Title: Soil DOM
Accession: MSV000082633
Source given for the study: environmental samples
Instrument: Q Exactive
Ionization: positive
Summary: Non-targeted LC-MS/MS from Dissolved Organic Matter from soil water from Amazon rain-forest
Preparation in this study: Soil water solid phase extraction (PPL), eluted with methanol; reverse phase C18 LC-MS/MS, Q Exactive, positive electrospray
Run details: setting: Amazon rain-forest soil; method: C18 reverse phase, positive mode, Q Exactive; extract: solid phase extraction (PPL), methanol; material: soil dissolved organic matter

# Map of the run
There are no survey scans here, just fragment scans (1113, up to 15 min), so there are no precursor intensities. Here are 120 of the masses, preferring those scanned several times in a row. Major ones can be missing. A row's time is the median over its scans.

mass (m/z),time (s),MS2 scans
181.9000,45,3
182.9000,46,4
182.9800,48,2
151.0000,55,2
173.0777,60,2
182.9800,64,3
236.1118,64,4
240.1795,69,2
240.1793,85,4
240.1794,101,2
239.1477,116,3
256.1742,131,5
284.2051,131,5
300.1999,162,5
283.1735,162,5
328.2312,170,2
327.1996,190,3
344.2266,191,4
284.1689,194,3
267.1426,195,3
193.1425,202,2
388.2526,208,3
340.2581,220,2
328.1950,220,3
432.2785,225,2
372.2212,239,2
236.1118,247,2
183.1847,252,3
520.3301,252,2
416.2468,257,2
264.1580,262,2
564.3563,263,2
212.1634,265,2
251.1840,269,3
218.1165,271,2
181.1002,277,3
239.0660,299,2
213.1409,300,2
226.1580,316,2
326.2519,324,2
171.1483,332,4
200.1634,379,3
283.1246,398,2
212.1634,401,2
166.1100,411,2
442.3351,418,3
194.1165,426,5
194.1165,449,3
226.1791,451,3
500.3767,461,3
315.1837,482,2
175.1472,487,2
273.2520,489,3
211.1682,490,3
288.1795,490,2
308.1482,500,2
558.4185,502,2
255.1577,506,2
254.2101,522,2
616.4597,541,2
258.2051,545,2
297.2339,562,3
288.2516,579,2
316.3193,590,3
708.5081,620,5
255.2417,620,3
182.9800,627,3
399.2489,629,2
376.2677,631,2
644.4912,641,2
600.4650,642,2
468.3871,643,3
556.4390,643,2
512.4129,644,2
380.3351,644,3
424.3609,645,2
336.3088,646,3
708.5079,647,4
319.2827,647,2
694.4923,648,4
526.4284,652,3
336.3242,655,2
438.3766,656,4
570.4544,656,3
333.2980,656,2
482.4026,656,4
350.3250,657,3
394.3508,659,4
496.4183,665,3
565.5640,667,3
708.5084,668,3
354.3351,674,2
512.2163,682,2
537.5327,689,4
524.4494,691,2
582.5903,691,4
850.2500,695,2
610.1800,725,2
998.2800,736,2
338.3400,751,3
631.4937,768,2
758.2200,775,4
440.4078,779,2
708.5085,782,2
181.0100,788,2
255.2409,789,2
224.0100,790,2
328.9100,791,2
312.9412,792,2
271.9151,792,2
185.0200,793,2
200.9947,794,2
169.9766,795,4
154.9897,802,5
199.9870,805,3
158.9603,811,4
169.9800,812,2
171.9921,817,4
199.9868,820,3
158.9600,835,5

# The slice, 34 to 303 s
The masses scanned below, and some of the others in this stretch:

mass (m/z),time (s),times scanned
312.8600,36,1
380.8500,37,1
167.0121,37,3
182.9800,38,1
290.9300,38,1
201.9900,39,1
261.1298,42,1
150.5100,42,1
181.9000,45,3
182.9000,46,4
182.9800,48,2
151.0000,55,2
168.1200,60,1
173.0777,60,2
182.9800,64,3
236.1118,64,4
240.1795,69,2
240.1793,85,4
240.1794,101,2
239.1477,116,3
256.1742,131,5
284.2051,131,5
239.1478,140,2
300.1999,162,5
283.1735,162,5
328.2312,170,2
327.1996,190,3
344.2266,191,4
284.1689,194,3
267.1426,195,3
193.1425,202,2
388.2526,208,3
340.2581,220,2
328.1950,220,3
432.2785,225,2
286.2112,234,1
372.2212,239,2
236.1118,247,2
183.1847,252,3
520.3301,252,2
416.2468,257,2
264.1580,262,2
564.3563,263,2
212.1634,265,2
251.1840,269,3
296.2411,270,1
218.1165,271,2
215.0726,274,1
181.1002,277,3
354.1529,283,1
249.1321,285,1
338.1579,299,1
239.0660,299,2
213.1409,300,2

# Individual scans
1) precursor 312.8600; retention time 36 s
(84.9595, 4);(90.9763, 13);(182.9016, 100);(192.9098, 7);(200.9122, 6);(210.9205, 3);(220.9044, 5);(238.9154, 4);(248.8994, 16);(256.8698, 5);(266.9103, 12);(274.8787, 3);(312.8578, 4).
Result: Likely inorganic or metal-containing ion.

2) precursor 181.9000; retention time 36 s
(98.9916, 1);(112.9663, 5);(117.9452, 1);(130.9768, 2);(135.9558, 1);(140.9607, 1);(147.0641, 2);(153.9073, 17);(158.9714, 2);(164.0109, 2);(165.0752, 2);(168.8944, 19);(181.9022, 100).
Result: Likely inorganic or metal-containing ion.

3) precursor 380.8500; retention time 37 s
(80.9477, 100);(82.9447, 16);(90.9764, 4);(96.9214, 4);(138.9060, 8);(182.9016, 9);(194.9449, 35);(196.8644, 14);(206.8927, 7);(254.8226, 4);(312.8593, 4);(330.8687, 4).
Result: Likely inorganic or metal-containing ion.

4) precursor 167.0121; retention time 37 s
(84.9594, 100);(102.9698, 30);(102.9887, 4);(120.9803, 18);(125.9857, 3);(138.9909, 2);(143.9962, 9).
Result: Likely inorganic or metal-containing ion.

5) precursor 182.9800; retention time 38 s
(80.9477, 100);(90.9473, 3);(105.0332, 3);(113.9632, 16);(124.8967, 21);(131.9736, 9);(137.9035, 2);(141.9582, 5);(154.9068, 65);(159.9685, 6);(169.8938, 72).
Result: Likely inorganic or metal-containing ion.

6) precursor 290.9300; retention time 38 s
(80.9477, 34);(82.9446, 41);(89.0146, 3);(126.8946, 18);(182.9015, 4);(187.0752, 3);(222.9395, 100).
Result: Likely inorganic or metal-containing ion.

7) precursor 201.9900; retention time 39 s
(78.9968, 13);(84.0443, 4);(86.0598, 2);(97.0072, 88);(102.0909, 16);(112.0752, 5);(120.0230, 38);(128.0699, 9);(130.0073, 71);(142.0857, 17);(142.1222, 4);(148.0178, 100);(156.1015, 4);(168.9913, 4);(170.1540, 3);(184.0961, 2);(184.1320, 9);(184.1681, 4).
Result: No confident match or formula.

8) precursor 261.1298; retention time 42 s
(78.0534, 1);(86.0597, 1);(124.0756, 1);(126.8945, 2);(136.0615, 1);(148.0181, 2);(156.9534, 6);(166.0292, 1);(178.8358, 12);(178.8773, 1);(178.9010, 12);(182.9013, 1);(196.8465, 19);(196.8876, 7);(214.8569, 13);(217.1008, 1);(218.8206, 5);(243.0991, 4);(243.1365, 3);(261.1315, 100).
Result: Unknown.

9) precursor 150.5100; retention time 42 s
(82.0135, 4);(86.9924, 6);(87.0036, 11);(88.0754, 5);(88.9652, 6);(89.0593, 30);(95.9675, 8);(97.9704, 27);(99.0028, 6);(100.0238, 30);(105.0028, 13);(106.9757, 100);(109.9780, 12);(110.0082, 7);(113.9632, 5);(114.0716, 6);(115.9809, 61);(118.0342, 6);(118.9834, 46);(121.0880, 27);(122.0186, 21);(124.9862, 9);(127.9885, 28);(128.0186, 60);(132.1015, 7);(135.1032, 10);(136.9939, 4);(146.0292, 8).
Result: Not annotated.

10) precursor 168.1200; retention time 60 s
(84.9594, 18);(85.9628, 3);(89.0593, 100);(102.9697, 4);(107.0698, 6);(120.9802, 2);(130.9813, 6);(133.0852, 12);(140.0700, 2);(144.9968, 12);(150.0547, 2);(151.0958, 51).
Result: Unassigned.

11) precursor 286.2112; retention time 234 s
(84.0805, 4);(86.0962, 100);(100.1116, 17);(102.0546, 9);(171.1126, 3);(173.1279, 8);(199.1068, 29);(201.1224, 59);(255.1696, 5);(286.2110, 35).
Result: Peaks explained: 201.1224 C9H17N2O3+, 199.1068 C9H15N2O3+, 173.1279 C8H17N2O2+, 102.0546 C4H8NO2+, 100.1116 C6H14N+, 86.0962 C5H12N+. Likely formula C14H27N3O3 ([M+H]+, ion C14H28N3O3+).

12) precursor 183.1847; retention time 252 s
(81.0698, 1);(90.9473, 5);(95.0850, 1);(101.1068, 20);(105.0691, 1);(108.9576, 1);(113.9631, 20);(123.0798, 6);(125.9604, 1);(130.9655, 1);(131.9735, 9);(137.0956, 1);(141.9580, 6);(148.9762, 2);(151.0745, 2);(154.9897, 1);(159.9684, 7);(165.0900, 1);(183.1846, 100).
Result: Tentative composition C11H23N2+. The call may need more than this one scan.

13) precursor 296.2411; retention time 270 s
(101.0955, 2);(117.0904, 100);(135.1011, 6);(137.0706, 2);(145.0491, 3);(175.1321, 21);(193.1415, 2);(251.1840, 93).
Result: Losses from the precursor: C2H7N to 251.1840. [M+NH4]+ of C14H30O5; best candidate, uncertain: CCOCC(C)OCC(C)OCC(C)OCC(C)O. Class: Organooxygen compounds.
Possible structures for C14H30O5 [M+NH4]+ (probability): CCOCC(C)OCC(C)OCC(C)OCC(C)O: 0.62; 2-[2-[2-(2-ethoxypropoxy)propoxy]propoxy]propan-1-ol, CCOC(C)COC(C)COC(C)COC(C)CO: 0.06; something else: 0.32

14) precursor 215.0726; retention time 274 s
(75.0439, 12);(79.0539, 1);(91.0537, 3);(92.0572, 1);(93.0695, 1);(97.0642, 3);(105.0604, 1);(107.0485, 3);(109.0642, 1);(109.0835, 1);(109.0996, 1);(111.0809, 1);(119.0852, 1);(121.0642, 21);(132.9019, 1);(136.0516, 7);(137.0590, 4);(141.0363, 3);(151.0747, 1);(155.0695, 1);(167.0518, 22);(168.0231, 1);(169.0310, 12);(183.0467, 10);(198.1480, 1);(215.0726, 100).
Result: Assigned product ions: 167.0518 C9H11OS+, 121.0642 C8H9O+, 75.0439 C3H7O2+. Likely formula C10H14O3S ([M+H]+, ion C10H15O3S+).
Possible structures for C10H14O3S [M+H]+ (probability): COC(OC)c1ccc(S(C)=O)cc1 (in silico): 0.14; something else: 0.86

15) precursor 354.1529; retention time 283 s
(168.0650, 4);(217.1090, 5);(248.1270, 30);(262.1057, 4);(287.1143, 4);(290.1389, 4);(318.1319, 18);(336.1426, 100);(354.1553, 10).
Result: Assigned ions: 336.1426 C17H22NO6+, 318.1319 C17H20NO5+, 262.1057 C14H16NO4+, 248.1270 C14H18NO3+, 168.0650 C8H10NO3+. Likely formula C17H23NO7 ([M+H]+, ion C17H24NO7+).

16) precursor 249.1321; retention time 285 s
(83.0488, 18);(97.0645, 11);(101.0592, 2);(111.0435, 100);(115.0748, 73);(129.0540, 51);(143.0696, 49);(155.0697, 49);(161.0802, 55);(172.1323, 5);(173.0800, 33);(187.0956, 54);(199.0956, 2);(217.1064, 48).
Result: Assigned product ions: 161.0802 C7H13O4+, 115.0748 C6H11O2+, 111.0435 C6H7O2+. Likely formula C11H20O6 ([M+H]+, ion C11H21O6+).
Possible structures for C11H20O6 [M+H]+ (probability): 6-O-[2-(2-hydroxyethoxy)ethyl] 1-O-methyl hexanedioate, COC(=O)CCCCC(=O)OCCOCCO (in silico): 0.13; O=C(O)CCCCCC(=O)OCCOCCO (in silico): 0.04; something else: 0.83

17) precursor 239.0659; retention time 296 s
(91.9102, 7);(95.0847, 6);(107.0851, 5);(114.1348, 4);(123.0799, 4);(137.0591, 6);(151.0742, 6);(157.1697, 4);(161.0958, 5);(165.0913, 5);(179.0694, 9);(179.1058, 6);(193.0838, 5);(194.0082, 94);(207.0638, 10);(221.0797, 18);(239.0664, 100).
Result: Losses from the precursor: C2H7N to 194.0082. Assigned product ions: 194.0082 C9H8NS2+, 95.0847 C7H11+. Likely formula C11H14N2S2 ([M+H]+, ion C11H15N2S2+).

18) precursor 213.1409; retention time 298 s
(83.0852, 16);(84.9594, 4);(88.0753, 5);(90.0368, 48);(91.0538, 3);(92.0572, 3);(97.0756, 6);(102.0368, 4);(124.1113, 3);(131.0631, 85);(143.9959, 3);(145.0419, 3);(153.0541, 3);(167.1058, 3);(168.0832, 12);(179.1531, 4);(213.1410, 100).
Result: Assigned ions: 131.0631 C5H11N2S+, 90.0368 C3H8NS+, 83.0852 C6H11+. Likely formula C11H20N2S ([M+H]+, ion C11H21N2S+).

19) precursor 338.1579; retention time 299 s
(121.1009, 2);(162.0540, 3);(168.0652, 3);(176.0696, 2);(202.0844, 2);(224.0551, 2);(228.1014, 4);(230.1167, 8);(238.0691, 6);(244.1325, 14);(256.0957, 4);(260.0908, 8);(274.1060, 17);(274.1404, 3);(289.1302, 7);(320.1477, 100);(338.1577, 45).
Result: Assigned ions: 320.1477 C17H22NO5+, 274.1060 C15H16NO4+, 260.0908 C14H14NO4+, 244.1325 C15H18NO2+, 238.0691 C11H12NO5+, 230.1167 C14H16NO2+. Likely formula C17H23NO6 ([M+H]+, ion C17H24NO6+).

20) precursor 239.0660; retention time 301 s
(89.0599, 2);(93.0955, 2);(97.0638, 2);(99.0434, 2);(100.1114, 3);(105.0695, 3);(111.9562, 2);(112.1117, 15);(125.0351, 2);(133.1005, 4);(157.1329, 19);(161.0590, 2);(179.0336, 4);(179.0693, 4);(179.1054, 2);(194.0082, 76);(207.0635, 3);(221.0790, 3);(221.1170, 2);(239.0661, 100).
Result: Losses from the precursor: C2H7N to 194.0082. Likely formula C11H14N2S2 ([M+H]+, ion C11H15N2S2+). A better scan would help confirm this.

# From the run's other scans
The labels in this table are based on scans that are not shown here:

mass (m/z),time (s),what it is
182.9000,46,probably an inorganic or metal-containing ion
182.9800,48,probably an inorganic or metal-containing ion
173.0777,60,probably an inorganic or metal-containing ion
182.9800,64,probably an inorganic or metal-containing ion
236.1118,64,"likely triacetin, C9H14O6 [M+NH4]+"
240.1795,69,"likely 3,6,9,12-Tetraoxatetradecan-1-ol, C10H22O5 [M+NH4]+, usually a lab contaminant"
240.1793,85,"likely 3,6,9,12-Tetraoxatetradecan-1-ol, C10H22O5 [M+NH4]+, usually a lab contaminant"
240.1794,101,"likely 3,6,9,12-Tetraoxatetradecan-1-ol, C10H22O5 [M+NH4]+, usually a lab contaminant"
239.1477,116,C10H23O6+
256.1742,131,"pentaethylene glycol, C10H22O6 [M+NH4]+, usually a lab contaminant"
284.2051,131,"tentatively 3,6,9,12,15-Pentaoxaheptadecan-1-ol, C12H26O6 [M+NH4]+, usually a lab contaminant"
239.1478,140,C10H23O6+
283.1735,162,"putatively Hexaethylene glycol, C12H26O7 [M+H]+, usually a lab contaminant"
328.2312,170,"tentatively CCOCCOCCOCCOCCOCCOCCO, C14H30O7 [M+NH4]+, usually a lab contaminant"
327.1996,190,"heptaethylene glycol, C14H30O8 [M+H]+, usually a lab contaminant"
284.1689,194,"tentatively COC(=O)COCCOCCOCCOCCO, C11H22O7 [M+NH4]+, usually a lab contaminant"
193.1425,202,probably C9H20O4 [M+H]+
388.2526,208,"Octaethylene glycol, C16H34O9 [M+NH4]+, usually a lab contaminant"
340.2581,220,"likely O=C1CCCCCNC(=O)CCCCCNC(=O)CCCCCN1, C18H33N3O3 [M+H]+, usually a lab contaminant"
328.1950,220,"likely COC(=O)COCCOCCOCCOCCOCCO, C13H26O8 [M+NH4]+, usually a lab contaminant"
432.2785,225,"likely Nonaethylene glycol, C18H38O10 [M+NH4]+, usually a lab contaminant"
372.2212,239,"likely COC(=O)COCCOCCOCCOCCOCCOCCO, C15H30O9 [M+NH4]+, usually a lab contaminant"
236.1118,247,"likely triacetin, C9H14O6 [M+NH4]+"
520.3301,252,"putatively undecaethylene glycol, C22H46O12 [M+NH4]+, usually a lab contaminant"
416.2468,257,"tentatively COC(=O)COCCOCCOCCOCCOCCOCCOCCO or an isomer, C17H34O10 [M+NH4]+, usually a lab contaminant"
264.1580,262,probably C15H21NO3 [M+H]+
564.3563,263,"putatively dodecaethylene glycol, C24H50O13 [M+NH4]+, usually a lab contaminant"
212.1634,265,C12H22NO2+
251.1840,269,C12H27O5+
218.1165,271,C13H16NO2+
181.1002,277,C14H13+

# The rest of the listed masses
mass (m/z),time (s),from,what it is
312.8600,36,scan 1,probably an inorganic or metal-containing ion
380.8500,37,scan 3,probably an inorganic or metal-containing ion
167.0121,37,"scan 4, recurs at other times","probably an inorganic or metal-containing ion (perhaps background, or a peak's tail)"
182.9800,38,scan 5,probably an inorganic or metal-containing ion
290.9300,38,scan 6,probably an inorganic or metal-containing ion
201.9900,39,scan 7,no label
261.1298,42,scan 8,no label
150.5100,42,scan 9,no label
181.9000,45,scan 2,probably an inorganic or metal-containing ion
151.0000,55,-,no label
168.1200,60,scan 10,no label
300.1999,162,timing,"probably [M+NH4]+ of the molecule that gives 283.1735 (putatively Hexaethylene glycol), usually a lab contaminant"
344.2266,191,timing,"probably [M+NH4]+ of the molecule that gives 327.1996 (heptaethylene glycol), usually a lab contaminant"
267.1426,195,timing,"probably [M+H]+ of the molecule that gives 284.1689 (tentatively COC(=O)COCCOCCOCCOCCO), usually a lab contaminant"
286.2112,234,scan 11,probably C14H27N3O3 [M+H]+
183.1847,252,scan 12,tentatively C11H23N2+
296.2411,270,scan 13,"tentatively CCOCC(C)OCC(C)OCC(C)OCC(C)O, C14H30O5 [M+NH4]+, usually a lab contaminant"
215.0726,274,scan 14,probably C10H14O3S [M+H]+
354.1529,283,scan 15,probably C17H23NO7 [M+H]+
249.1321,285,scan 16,probably C11H20O6 [M+H]+
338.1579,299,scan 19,probably C17H23NO6 [M+H]+
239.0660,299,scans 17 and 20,probably C11H14N2S2 [M+H]+
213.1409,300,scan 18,probably C11H20N2S [M+H]+

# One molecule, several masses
- At 162 s, 2 masses probably come from one molecule, putatively Hexaethylene glycol (C12H26O7), usually a lab contaminant: 283.1735 [M+H]+ and 300.1999 [M+NH4]+.
- At 190 s, 2 masses probably come from one molecule, heptaethylene glycol (C14H30O8), usually a lab contaminant: 327.1996 [M+H]+ and 344.2266 [M+NH4]+.
- At 194 s, 2 masses probably come from one molecule, tentatively COC(=O)COCCOCCOCCOCCO (C11H22O7), usually a lab contaminant: 284.1689 [M+NH4]+ and 267.1426 [M+H]+.